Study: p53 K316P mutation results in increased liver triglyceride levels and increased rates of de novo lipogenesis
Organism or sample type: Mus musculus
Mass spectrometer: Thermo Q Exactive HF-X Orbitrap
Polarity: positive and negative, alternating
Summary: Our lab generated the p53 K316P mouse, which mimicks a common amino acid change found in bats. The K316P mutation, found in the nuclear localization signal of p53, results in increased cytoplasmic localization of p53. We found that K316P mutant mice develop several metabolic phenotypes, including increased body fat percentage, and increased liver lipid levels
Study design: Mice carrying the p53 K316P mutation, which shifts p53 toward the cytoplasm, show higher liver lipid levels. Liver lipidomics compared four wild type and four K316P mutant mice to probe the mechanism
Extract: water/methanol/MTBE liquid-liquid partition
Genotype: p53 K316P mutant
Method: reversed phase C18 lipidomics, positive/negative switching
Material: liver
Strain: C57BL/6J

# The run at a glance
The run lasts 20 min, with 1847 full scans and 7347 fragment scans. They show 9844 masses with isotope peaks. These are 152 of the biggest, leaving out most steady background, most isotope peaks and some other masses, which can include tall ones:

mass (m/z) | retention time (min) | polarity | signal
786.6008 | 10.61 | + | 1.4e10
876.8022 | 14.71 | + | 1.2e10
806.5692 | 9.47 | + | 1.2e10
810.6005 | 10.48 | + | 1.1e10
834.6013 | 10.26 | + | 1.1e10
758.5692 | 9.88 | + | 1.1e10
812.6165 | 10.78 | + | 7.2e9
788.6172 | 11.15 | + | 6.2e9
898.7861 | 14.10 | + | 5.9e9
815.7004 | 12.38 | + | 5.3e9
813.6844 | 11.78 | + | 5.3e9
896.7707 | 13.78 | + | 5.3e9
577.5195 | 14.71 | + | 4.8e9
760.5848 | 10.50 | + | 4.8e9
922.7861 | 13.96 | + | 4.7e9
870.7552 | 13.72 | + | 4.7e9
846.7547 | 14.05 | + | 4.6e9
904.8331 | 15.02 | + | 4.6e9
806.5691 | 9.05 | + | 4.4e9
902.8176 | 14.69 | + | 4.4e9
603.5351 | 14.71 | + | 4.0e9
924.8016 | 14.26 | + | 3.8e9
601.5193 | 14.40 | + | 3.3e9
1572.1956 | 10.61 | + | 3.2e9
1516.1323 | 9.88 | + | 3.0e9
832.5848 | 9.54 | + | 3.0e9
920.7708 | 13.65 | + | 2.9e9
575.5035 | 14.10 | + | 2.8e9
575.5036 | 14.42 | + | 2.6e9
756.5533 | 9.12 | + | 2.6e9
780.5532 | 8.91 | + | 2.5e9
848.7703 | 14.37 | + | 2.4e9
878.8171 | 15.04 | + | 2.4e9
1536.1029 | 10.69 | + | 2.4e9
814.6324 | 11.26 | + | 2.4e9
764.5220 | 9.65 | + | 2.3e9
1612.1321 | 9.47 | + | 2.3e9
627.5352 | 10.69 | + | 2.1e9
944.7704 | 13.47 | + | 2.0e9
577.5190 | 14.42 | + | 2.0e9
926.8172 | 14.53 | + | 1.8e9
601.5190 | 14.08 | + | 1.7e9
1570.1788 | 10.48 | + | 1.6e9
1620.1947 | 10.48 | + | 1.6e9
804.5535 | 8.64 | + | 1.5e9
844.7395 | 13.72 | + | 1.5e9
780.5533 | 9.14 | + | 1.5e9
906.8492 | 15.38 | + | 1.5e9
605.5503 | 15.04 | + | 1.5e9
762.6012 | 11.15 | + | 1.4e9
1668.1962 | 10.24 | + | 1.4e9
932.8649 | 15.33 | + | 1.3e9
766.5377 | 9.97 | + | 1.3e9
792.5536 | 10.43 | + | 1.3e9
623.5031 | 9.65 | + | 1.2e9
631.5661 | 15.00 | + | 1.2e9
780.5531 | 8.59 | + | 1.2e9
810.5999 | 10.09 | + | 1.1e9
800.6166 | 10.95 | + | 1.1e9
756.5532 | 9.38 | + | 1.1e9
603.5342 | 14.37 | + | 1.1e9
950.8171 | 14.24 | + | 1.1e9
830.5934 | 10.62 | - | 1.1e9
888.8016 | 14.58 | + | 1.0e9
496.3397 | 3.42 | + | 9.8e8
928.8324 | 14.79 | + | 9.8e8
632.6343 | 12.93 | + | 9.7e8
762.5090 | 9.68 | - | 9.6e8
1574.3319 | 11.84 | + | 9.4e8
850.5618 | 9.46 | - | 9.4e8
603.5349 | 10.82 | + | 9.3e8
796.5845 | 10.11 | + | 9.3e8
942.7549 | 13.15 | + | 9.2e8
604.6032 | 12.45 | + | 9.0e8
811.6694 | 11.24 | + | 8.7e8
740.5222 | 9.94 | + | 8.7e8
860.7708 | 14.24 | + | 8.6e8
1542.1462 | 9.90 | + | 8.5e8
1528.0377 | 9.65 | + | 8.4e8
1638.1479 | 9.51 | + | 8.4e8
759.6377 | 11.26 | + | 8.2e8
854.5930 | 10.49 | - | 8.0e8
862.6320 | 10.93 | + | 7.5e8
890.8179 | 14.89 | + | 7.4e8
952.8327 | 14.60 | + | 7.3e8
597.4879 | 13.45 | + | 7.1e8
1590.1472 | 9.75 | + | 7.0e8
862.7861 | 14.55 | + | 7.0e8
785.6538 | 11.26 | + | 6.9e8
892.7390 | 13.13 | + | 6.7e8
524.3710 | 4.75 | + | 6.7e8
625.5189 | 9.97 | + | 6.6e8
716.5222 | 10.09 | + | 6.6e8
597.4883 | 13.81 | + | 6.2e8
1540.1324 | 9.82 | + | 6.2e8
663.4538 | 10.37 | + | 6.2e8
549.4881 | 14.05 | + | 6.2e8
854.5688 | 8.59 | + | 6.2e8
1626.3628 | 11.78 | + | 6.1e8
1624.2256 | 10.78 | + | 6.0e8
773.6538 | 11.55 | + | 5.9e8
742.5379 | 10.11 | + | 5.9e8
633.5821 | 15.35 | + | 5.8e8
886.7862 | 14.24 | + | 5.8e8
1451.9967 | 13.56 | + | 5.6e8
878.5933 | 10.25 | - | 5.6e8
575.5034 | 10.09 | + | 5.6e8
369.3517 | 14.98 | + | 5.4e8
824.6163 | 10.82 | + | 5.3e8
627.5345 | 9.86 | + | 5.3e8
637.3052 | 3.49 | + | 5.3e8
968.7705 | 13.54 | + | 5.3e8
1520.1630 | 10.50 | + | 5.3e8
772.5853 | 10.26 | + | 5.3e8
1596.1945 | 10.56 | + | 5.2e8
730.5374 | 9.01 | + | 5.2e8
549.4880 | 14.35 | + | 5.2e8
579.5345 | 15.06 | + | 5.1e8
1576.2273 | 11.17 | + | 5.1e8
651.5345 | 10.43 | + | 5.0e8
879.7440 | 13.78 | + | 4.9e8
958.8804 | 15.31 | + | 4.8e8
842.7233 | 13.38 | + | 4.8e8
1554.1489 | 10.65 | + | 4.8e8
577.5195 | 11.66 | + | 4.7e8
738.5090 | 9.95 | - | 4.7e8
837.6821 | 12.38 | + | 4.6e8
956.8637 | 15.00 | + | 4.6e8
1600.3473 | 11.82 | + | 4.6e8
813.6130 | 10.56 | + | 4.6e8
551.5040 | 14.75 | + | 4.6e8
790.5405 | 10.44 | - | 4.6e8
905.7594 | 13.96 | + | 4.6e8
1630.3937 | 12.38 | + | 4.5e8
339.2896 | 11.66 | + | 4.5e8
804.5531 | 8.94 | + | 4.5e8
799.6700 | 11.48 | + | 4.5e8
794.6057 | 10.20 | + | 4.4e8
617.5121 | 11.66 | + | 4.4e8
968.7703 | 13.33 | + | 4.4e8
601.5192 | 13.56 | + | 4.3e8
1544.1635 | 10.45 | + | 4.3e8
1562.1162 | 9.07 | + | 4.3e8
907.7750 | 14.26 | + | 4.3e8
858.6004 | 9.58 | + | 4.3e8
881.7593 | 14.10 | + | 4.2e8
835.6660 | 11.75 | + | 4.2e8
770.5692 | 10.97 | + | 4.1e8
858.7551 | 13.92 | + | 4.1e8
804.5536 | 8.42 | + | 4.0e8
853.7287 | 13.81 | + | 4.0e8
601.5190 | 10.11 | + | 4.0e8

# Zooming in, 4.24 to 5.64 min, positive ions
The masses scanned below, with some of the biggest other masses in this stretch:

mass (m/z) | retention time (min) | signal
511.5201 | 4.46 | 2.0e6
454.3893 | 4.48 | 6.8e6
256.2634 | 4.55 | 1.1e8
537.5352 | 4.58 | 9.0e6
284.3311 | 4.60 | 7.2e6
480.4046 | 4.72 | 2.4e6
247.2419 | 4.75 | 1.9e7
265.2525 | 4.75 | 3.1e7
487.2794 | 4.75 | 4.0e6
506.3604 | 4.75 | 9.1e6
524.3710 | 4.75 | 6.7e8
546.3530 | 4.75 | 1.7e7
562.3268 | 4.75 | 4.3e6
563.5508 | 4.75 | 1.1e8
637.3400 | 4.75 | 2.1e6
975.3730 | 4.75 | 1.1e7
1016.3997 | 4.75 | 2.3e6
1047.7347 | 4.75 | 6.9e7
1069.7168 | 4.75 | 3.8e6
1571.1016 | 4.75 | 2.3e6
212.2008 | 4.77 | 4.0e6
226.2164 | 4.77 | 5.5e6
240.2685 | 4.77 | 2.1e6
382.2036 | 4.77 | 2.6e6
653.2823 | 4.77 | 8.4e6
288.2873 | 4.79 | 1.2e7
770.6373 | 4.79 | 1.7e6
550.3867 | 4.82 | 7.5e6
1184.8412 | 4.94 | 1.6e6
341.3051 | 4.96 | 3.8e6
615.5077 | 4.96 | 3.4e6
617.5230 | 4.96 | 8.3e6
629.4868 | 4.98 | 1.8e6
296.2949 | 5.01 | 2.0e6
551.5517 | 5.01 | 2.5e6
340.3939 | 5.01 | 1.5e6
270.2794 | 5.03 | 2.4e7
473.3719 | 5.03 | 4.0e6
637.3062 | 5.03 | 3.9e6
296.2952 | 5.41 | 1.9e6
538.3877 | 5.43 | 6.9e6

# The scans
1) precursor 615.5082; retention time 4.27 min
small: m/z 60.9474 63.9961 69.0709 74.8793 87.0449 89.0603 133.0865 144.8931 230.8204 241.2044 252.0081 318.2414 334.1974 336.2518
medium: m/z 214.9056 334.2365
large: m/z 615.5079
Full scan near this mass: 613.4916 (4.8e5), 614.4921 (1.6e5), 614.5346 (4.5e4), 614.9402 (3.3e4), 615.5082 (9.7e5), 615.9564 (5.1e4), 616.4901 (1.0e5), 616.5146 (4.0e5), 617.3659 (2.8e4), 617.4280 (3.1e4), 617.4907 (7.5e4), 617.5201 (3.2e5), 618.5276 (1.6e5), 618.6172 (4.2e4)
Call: By mass alone: 133.0865 C6H13O3+, 89.0603 C4H9O2+, 87.0449 C4H7O2+. Often a marker: 89.0603 (polyethylene glycol unit); isomers are possible.

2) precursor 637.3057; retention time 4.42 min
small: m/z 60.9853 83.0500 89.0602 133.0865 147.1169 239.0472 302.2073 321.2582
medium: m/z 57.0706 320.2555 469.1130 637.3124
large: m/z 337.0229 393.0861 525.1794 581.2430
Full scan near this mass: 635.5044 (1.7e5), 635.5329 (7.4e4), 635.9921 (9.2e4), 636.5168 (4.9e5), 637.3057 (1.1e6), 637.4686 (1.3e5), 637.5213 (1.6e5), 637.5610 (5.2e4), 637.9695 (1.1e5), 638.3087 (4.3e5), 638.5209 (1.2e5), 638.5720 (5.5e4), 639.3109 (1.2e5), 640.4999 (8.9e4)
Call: Tentatively CC(C)(C)c1ccc(OP2(=O)OCC3(CO2)COP(=O)(Oc2ccc(C(C)(C)C)cc2C(C)(C)C)OC3)c(C(C)(C)C)c1 (C33H50O8P2, [M+H]+). Class: Organic phosphoric acids and derivatives.
Peak assignments: 57.0706 = C4H9+; 147.1169 = C11H15+; 239.0472 = C11H12O4P+; 393.0861 = C15H23O8P2+; 581.2430 = C29H43O8P2+ (C4H8 lost); 637.3124 = precursor
Chance of each structure for C33H50O8P2 [M+H]+: CC(C)(C)c1ccc(OP2(=O)OCC3(CO2)COP(=O)(Oc2ccc(C(C)(C)C)cc2C(C)(C)C)OC3)c(C(C)(C)C)c1, p=64%; none of these, p=36%

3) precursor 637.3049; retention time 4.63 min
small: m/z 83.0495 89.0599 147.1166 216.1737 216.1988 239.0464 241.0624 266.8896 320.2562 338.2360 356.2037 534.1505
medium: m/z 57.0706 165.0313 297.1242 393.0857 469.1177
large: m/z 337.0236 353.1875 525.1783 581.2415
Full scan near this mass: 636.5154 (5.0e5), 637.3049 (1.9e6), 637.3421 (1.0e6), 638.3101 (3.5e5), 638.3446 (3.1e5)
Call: Best ion formula, uncertain: C33H51O8P2+. A better scan would help confirm this.

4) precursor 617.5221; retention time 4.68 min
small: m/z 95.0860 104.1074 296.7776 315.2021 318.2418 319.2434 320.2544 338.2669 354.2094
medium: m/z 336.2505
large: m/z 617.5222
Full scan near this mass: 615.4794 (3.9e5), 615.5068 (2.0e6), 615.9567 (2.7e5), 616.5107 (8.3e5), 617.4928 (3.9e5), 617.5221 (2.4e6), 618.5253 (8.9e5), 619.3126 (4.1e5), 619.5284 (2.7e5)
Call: By mass alone: 104.1074 C5H14NO+, 95.0860 C7H11+.

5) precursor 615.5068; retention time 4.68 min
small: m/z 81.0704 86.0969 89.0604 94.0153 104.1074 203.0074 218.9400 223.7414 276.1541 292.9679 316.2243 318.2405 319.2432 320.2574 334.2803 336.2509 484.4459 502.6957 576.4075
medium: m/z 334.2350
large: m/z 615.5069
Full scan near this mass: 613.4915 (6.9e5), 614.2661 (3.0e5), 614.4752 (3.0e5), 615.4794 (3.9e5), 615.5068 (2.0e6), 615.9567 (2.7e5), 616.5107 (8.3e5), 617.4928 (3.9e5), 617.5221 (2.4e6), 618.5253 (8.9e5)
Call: Best ion formula, uncertain: C36H68N2NaO4+.
Peak assignments: 81.0704 = C6H9+; 86.0969 = C5H12N+; 104.1074 = C5H14NO+; 318.2405 = C18H33NNaO2+; 320.2574 = C18H35NNaO2+; 336.2509 = C18H35NNaO3+; 615.5069 = precursor
Chance of each structure for C36H68N2O4 [M+Na]+: CCCCCCCCC=CCCCCCCCC(=O)NOONC(=O)CCCCCCCC=CCCCCCCCC (in silico), p=16%; none of these, p=84%

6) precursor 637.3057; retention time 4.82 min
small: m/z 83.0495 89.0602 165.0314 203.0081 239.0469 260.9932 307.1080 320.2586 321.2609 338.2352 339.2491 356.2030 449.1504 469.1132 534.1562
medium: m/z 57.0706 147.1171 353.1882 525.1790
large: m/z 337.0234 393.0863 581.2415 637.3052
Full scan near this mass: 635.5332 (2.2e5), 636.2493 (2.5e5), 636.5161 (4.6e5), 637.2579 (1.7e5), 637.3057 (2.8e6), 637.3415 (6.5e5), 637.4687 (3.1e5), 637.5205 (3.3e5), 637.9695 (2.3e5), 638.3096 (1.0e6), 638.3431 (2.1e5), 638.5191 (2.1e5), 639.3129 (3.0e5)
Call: Best ion formula, uncertain: C33H51O8P2+.

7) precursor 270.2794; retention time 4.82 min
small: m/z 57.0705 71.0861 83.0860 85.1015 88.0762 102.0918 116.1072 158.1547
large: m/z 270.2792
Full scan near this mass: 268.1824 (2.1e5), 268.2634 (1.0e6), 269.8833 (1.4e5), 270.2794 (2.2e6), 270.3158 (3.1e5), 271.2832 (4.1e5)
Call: [M+H]+ of C17H35NO; a weak lead is Heptadecanamide, CCCCCCCCCCCCCCCCC(N)=O or something close to it. Class: Fatty Acyls.
Peak assignments: 57.0705 = C4H9+; 71.0861 = C5H11+ (C12H25NO lost); 83.0860 = C6H11+ (C11H25NO lost); 85.1015 = C6H13+ (C11H23NO lost); 88.0762 = C4H10NO+ (C13H26 lost); 102.0918 = C5H12NO+ (C12H24 lost); 116.1072 = C6H14NO+ (C11H22 lost); 158.1547 = C9H20NO+ (C8H16 lost); 270.2792 = precursor

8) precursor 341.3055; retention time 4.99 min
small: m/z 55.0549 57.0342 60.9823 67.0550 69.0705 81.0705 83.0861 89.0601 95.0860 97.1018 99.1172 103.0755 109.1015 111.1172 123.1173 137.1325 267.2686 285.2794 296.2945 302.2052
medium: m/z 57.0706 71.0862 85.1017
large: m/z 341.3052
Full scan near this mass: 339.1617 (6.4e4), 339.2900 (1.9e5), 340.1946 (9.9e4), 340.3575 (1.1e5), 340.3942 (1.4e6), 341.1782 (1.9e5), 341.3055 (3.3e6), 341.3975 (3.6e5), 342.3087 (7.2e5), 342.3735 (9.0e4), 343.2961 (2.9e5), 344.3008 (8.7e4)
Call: Ion formula C21H41O3+; adduct and structure open. Class: Glycerolipids.
Peak assignments: 55.0549 = C4H7+; 57.0342 = C3H5O+; 57.0706 = C4H9+; 67.0550 = C5H7+; 69.0705 = C5H9+; 71.0862 = C5H11+; 81.0705 = C6H9+; 83.0861 = C6H11+; 85.1017 = C6H13+; 95.0860 = C7H11+; 97.1018 = C7H13+; 99.1172 = C7H15+; 103.0755 = C5H11O2+; 109.1015 = C8H13+; 111.1172 = C8H15+; 123.1173 = C9H15+; 137.1325 = C10H17+; 267.2686 = C18H35O+ (C3H6O2 lost); 285.2794 = C18H37O2+ (C3H4O lost); 341.3052 = precursor

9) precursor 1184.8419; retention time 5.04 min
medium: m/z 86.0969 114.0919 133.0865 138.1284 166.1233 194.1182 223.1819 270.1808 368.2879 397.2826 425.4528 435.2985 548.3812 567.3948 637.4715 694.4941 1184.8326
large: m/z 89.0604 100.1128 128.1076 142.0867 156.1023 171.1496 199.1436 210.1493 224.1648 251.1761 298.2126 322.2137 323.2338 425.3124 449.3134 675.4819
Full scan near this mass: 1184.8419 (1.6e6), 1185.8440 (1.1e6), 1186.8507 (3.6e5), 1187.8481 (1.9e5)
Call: [M+H]+ of C62H109N11O11; a weak lead is CC=CCC(C)C=C1C(=O)NC(CC)C(=O)N(C)CC(=O)N(C)C(CC(C)C)C(=O)NC(C(C)C)C(=O)N(C)C(CC(C)C)C(=O)NC(C)C(=O)NC(C)C(=O)N(C)C(CC(C)C)C(=O)N(C)C(CC(C)C)C(=O)N(C)C(C(C)C)C(=O)N1C or something close to it.
Peak assignments: 86.0969 = C5H12N+; 100.1128 = C6H14N+; 114.0919 = C6H12NO+; 128.1076 = C7H14NO+; 138.1284 = C9H16N+; 142.0867 = C7H12NO2+; 156.1023 = C8H14NO2+; 166.1233 = C10H16NO+; 171.1496 = C9H19N2O+; 194.1182 = C11H16NO2+; 210.1493 = C12H20NO2+; 223.1819 = C13H23N2O+; 224.1648 = C13H22NO2+; 251.1761 = C14H23N2O2+; 270.1808 = C11H22N6O2+•; 298.2126 = C15H28N3O3+; 322.2137 = C17H28N3O3+; 323.2338 = C18H31N2O3+; 1184.8326 = precursor
Chance of each structure: CC=CCC(C)C=C1C(=O)NC(CC)C(=O)N(C)CC(=O)N(C)C(CC(C)C)C(=O)NC(C(C)C)C(=O)N(C)C(CC(C)C)C(=O)NC(C)C(=O)NC(C)C(=O)N(C)C(CC(C)C)C(=O)N(C)C(CC(C)C)C(=O)N(C)C(C(C)C)C(=O)N1C as [M+H]+, p=21%; CC=CCC(C)C1CC(C)C2C(=O)N(C)C1C(=O)NC(CC)C(=O)N(C)CC(=O)N(C)C(CC(C)C)C(=O)NC(C(C)C)C(=O)N(C)C(CC(C)C)C(=O)NC(C)C(=O)NC(C)C(=O)N(C)C(CC(C)C)C(=O)N(C)C(CC(C)C)C(=O)N2C as [M+H]+, p=5%; Isocyclosporin A, CC=CCC(C)C1OC(=O)C(C(C)C)N(C)C(=O)C(CC(C)C)N(C)C(=O)C(CC(C)C)N(C)C(=O)C(C)NC(=O)C(C)NC(=O)C(CC(C)C)N(C)C(=O)C(C(C)C)NC(=O)C(CC(C)C)N(C)C(=O)CN(C)C(=O)C(CC)NC(=O)C1NC as [M+H-H2O]+, p=3%; none of these, p=71%

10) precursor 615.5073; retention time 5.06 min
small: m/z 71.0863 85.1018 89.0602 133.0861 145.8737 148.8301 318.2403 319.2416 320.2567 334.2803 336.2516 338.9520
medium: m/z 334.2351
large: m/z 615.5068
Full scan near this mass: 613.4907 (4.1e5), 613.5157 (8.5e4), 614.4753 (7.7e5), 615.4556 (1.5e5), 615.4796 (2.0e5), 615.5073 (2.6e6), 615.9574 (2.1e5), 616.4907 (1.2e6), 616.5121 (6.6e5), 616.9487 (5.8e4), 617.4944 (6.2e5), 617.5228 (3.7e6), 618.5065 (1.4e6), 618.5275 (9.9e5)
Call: Best ion formula, uncertain: C36H68N2NaO4+.
Peak assignments: 71.0863 = C5H11+; 318.2403 = C18H33NNaO2+; 320.2567 = C18H35NNaO2+; 334.2351 = C18H33NNaO3+; 336.2516 = C18H35NNaO3+; 615.5068 = precursor
Chance of each structure for C36H68N2O4 [M+Na]+: CCCCCCCCC=CCCCCCCCC(=O)NOONC(=O)CCCCCCCC=CCCCCCCCC (in silico), p=16%; none of these, p=84%

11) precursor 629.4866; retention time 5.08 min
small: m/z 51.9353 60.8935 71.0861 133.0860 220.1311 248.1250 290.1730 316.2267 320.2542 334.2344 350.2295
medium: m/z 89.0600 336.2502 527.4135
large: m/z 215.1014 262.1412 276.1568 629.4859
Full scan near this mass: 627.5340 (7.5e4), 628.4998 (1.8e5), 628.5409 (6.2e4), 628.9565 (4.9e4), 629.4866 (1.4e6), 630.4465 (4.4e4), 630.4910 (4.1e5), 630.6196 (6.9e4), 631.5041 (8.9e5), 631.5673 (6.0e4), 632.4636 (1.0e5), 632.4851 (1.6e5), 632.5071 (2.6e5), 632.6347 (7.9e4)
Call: By mass alone: 89.0600 C4H9O2+, 71.0861 C5H11+. Often a marker: 89.0600 (polyethylene glycol unit); isomers are possible.

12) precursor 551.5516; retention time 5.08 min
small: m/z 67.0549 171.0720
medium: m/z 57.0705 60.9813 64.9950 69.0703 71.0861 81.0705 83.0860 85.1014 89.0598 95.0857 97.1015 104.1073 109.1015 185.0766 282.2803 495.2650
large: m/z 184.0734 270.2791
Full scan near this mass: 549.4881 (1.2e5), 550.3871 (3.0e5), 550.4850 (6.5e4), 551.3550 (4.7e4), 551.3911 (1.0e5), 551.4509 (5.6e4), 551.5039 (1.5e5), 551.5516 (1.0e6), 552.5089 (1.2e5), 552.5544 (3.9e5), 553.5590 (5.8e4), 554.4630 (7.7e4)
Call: By mass alone: 109.1015 C8H13+, 104.1073 C5H14NO+, 97.1015 C7H13+, 95.0857 C7H11+, 89.0598 C4H9O2+, 85.1014 C6H13+, 83.0860 C6H11+, 81.0705 C6H9+, 71.0861 C5H11+, 69.0703 C5H9+, 67.0549 C5H7+, 57.0705 C4H9+. Often a marker: 104.1073 (choline), 89.0598 (polyethylene glycol unit); isomers are possible.

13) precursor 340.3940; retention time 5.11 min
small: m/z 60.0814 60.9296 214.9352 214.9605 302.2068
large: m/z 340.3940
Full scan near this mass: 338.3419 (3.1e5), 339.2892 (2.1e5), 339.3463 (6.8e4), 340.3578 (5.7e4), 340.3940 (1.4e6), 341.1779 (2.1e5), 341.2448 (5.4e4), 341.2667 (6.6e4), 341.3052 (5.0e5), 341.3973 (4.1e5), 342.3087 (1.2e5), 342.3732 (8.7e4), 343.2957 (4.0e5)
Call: Best ion formula, uncertain: C23H50N+. A better scan would help confirm this.

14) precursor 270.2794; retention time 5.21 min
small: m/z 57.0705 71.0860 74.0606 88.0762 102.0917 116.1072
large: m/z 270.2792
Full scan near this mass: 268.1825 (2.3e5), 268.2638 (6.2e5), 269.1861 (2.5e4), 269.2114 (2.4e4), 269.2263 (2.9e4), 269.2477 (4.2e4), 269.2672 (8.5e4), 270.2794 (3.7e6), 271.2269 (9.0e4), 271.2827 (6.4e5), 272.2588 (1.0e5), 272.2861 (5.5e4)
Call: [M+H]+ of C17H35NO; a weak lead is Heptadecanamide, CCCCCCCCCCCCCCCCC(N)=O or something close to it. Class: Fatty Acyls.
Peak assignments: 57.0705 = C4H9+; 71.0860 = C5H11+ (C12H25NO lost); 74.0606 = C3H8NO+ (C14H28 lost); 88.0762 = C4H10NO+ (C13H26 lost); 102.0917 = C5H12NO+ (C12H24 lost); 116.1072 = C6H14NO+ (C11H22 lost); 270.2792 = precursor

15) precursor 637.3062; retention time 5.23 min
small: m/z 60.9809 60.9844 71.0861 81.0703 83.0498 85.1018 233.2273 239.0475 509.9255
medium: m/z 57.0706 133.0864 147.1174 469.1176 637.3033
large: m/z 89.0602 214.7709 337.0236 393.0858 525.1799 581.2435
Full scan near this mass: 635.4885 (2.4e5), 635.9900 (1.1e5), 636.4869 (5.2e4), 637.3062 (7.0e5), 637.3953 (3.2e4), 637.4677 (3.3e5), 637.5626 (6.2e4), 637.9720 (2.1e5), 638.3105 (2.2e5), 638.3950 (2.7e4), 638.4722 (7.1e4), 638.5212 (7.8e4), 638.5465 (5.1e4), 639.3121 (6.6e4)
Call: Tentatively CC(C)(C)c1ccc(OP2(=O)OCC3(CO2)COP(=O)(Oc2ccc(C(C)(C)C)cc2C(C)(C)C)OC3)c(C(C)(C)C)c1 (C33H50O8P2, [M+H]+). A better scan would help confirm this.
Peak assignments: 57.0706 = C4H9+; 71.0861 = C5H11+; 81.0703 = C6H9+; 83.0498 = C5H7O+; 85.1018 = C6H13+; 147.1174 = C11H15+; 233.2273 = C17H29+; 239.0475 = C11H12O4P+; 337.0236 = C11H15O8P2+; 469.1176 = C21H27O8P2+ (C12H24 lost); 525.1799 = C25H35O8P2+ (C8H16 lost); 581.2435 = C29H43O8P2+ (C4H8 lost); 637.3033 = precursor
Chance of each structure for C33H50O8P2 [M+H]+: CC(C)(C)c1ccc(OP2(=O)OCC3(CO2)COP(=O)(Oc2ccc(C(C)(C)C)cc2C(C)(C)C)OC3)c(C(C)(C)C)c1, p=60%; none of these, p=40%

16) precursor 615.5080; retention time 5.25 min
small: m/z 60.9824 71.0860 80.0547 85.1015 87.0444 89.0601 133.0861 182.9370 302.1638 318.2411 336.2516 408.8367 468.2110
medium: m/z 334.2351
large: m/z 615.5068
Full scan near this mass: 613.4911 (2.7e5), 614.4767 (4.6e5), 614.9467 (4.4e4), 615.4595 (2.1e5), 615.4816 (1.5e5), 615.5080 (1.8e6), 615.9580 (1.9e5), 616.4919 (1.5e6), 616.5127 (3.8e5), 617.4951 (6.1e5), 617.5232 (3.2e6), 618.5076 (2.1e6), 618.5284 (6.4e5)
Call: Best ion formula, uncertain: C36H68N2NaO4+.
Peak assignments: 71.0860 = C5H11+; 85.1015 = C6H13+; 87.0444 = C4H7O2+; 318.2411 = C18H33NNaO2+; 334.2351 = C18H33NNaO3+; 336.2516 = C18H35NNaO3+; 615.5068 = precursor
Chance of each structure for C36H68N2O4 [M+Na]+: CCCCCCCCC=CCCCCCCCC(=O)NOONC(=O)CCCCCCCC=CCCCCCCCC (in silico), p=16%; none of these, p=84%

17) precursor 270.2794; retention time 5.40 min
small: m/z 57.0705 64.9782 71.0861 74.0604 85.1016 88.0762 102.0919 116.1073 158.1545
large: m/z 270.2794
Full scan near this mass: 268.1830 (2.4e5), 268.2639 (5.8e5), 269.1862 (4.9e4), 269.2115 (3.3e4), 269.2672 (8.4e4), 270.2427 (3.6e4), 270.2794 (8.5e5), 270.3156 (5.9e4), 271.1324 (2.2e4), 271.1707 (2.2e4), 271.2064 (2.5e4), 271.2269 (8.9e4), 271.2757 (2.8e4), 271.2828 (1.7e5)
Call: [M+H]+ of C17H35NO; a weak lead is Heptadecanamide, CCCCCCCCCCCCCCCCC(N)=O or something close to it. Class: Fatty Acyls.
Peak assignments: 57.0705 = C4H9+; 71.0861 = C5H11+ (C12H25NO lost); 74.0604 = C3H8NO+ (C14H28 lost); 85.1016 = C6H13+ (C11H23NO lost); 88.0762 = C4H10NO+ (C13H26 lost); 102.0919 = C5H12NO+ (C12H24 lost); 116.1073 = C6H14NO+ (C11H22 lost); 158.1545 = C9H20NO+ (C8H16 lost); 270.2794 = precursor

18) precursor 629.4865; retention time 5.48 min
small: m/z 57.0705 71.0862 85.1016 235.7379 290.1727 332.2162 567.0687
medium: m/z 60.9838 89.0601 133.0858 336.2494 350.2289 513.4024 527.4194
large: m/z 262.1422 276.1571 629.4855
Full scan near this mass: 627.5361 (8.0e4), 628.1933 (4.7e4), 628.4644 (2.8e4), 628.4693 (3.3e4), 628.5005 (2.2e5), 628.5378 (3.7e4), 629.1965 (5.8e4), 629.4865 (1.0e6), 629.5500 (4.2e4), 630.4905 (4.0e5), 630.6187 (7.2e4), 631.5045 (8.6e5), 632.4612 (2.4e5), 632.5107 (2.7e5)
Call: By mass alone: 89.0601 C4H9O2+, 85.1016 C6H13+, 71.0862 C5H11+, 57.0705 C4H9+. Often a marker: 89.0601 (polyethylene glycol unit); isomers are possible.

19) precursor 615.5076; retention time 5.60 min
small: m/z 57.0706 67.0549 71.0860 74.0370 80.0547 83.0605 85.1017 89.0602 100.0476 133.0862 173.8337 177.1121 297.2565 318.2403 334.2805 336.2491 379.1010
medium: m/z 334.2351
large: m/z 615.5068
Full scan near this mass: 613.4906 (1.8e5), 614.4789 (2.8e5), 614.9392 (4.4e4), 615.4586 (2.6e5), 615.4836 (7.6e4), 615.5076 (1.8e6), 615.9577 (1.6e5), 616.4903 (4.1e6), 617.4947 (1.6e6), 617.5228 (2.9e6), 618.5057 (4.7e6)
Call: Best ion formula, uncertain: C36H68N2NaO4+.
Peak assignments: 57.0706 = C4H9+; 71.0860 = C5H11+; 85.1017 = C6H13+; 318.2403 = C18H33NNaO2+; 334.2351 = C18H33NNaO3+; 615.5068 = precursor
Chance of each structure for C36H68N2O4 [M+Na]+: CCCCCCCCC=CCCCCCCCC(=O)NOONC(=O)CCCCCCCC=CCCCCCCCC (in silico), p=16%; none of these, p=84%

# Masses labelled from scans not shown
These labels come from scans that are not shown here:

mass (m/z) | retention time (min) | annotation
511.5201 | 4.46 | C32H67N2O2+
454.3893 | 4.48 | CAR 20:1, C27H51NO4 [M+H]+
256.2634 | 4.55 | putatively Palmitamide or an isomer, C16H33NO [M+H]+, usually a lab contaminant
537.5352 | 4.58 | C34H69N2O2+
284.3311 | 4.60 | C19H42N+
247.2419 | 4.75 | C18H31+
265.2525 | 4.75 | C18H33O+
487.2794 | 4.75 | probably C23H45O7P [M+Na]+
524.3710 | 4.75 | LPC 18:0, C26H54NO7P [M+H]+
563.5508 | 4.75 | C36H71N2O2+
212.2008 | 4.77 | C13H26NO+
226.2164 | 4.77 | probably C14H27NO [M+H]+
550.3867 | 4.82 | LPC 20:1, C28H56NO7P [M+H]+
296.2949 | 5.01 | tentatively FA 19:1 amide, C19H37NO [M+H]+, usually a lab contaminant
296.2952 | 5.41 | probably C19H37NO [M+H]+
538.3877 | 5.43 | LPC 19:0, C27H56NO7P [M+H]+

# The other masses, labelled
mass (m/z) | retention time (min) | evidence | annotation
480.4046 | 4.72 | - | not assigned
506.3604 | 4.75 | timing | probably [M+H-H2O]+ of the molecule that gives 524.3710 (LPC 18:0)
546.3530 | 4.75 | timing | probably [M+Na]+ of the molecule that gives 524.3710 (LPC 18:0)
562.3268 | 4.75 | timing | probably [M+K]+ of the molecule that gives 524.3710 (LPC 18:0)
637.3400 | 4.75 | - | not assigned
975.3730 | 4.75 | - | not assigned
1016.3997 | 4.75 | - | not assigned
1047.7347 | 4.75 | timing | probably [2M+H]+ of the molecule that gives 524.3710 (LPC 18:0)
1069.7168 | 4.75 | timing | probably [2M+Na]+ of the molecule that gives 524.3710 (LPC 18:0)
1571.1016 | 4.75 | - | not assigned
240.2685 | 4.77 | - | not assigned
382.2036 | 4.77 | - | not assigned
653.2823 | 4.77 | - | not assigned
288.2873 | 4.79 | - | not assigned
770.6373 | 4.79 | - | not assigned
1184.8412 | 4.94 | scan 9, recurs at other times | tentatively CC=CCC(C)C=C1C(=O)NC(CC)C(=O)N(C)CC(=O)N(C)C(CC(C)C)C(=O)NC(C(C)C)C(=O)N(C)C(CC(C)C)C(=O)NC(C)C(=O)NC(C)C(=O)N(C)C(CC(C)C)C(=O)N(C)C(CC(C)C)C(=O)N(C)C(C(C)C)C(=O)N1C or an isomer, C62H109N11O11 [M+H]+ (perhaps background, or a peak's tail)
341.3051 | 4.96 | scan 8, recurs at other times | C21H41O3+ (perhaps background, or a peak's tail)
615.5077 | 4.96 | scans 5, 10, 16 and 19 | tentatively C36H68N2NaO4+
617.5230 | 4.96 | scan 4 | not assigned
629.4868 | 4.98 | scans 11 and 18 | not assigned
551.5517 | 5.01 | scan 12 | not assigned
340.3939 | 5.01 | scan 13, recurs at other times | tentatively C23H50N+ (perhaps background, or a peak's tail)
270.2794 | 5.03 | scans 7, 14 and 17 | tentatively Heptadecanamide or an isomer, C17H35NO [M+H]+, usually a lab contaminant
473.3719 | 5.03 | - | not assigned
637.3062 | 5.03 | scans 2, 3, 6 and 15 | tentatively CC(C)(C)c1ccc(OP2(=O)OCC3(CO2)COP(=O)(Oc2ccc(C(C)(C)C)cc2C(C)(C)C)OC3)c(C(C)(C)C)c1, C33H50O8P2 [M+H]+, usually a lab contaminant

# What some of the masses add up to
- At 4.75 min, 6 masses probably come from one molecule, LPC 18:0 (C26H54NO7P): 524.3710 [M+H]+, 546.3530 [M+Na]+, 562.3268 [M+K]+, 506.3604 [M+H-H2O]+, 1047.7347 [2M+H]+ and 1069.7168 [2M+Na]+.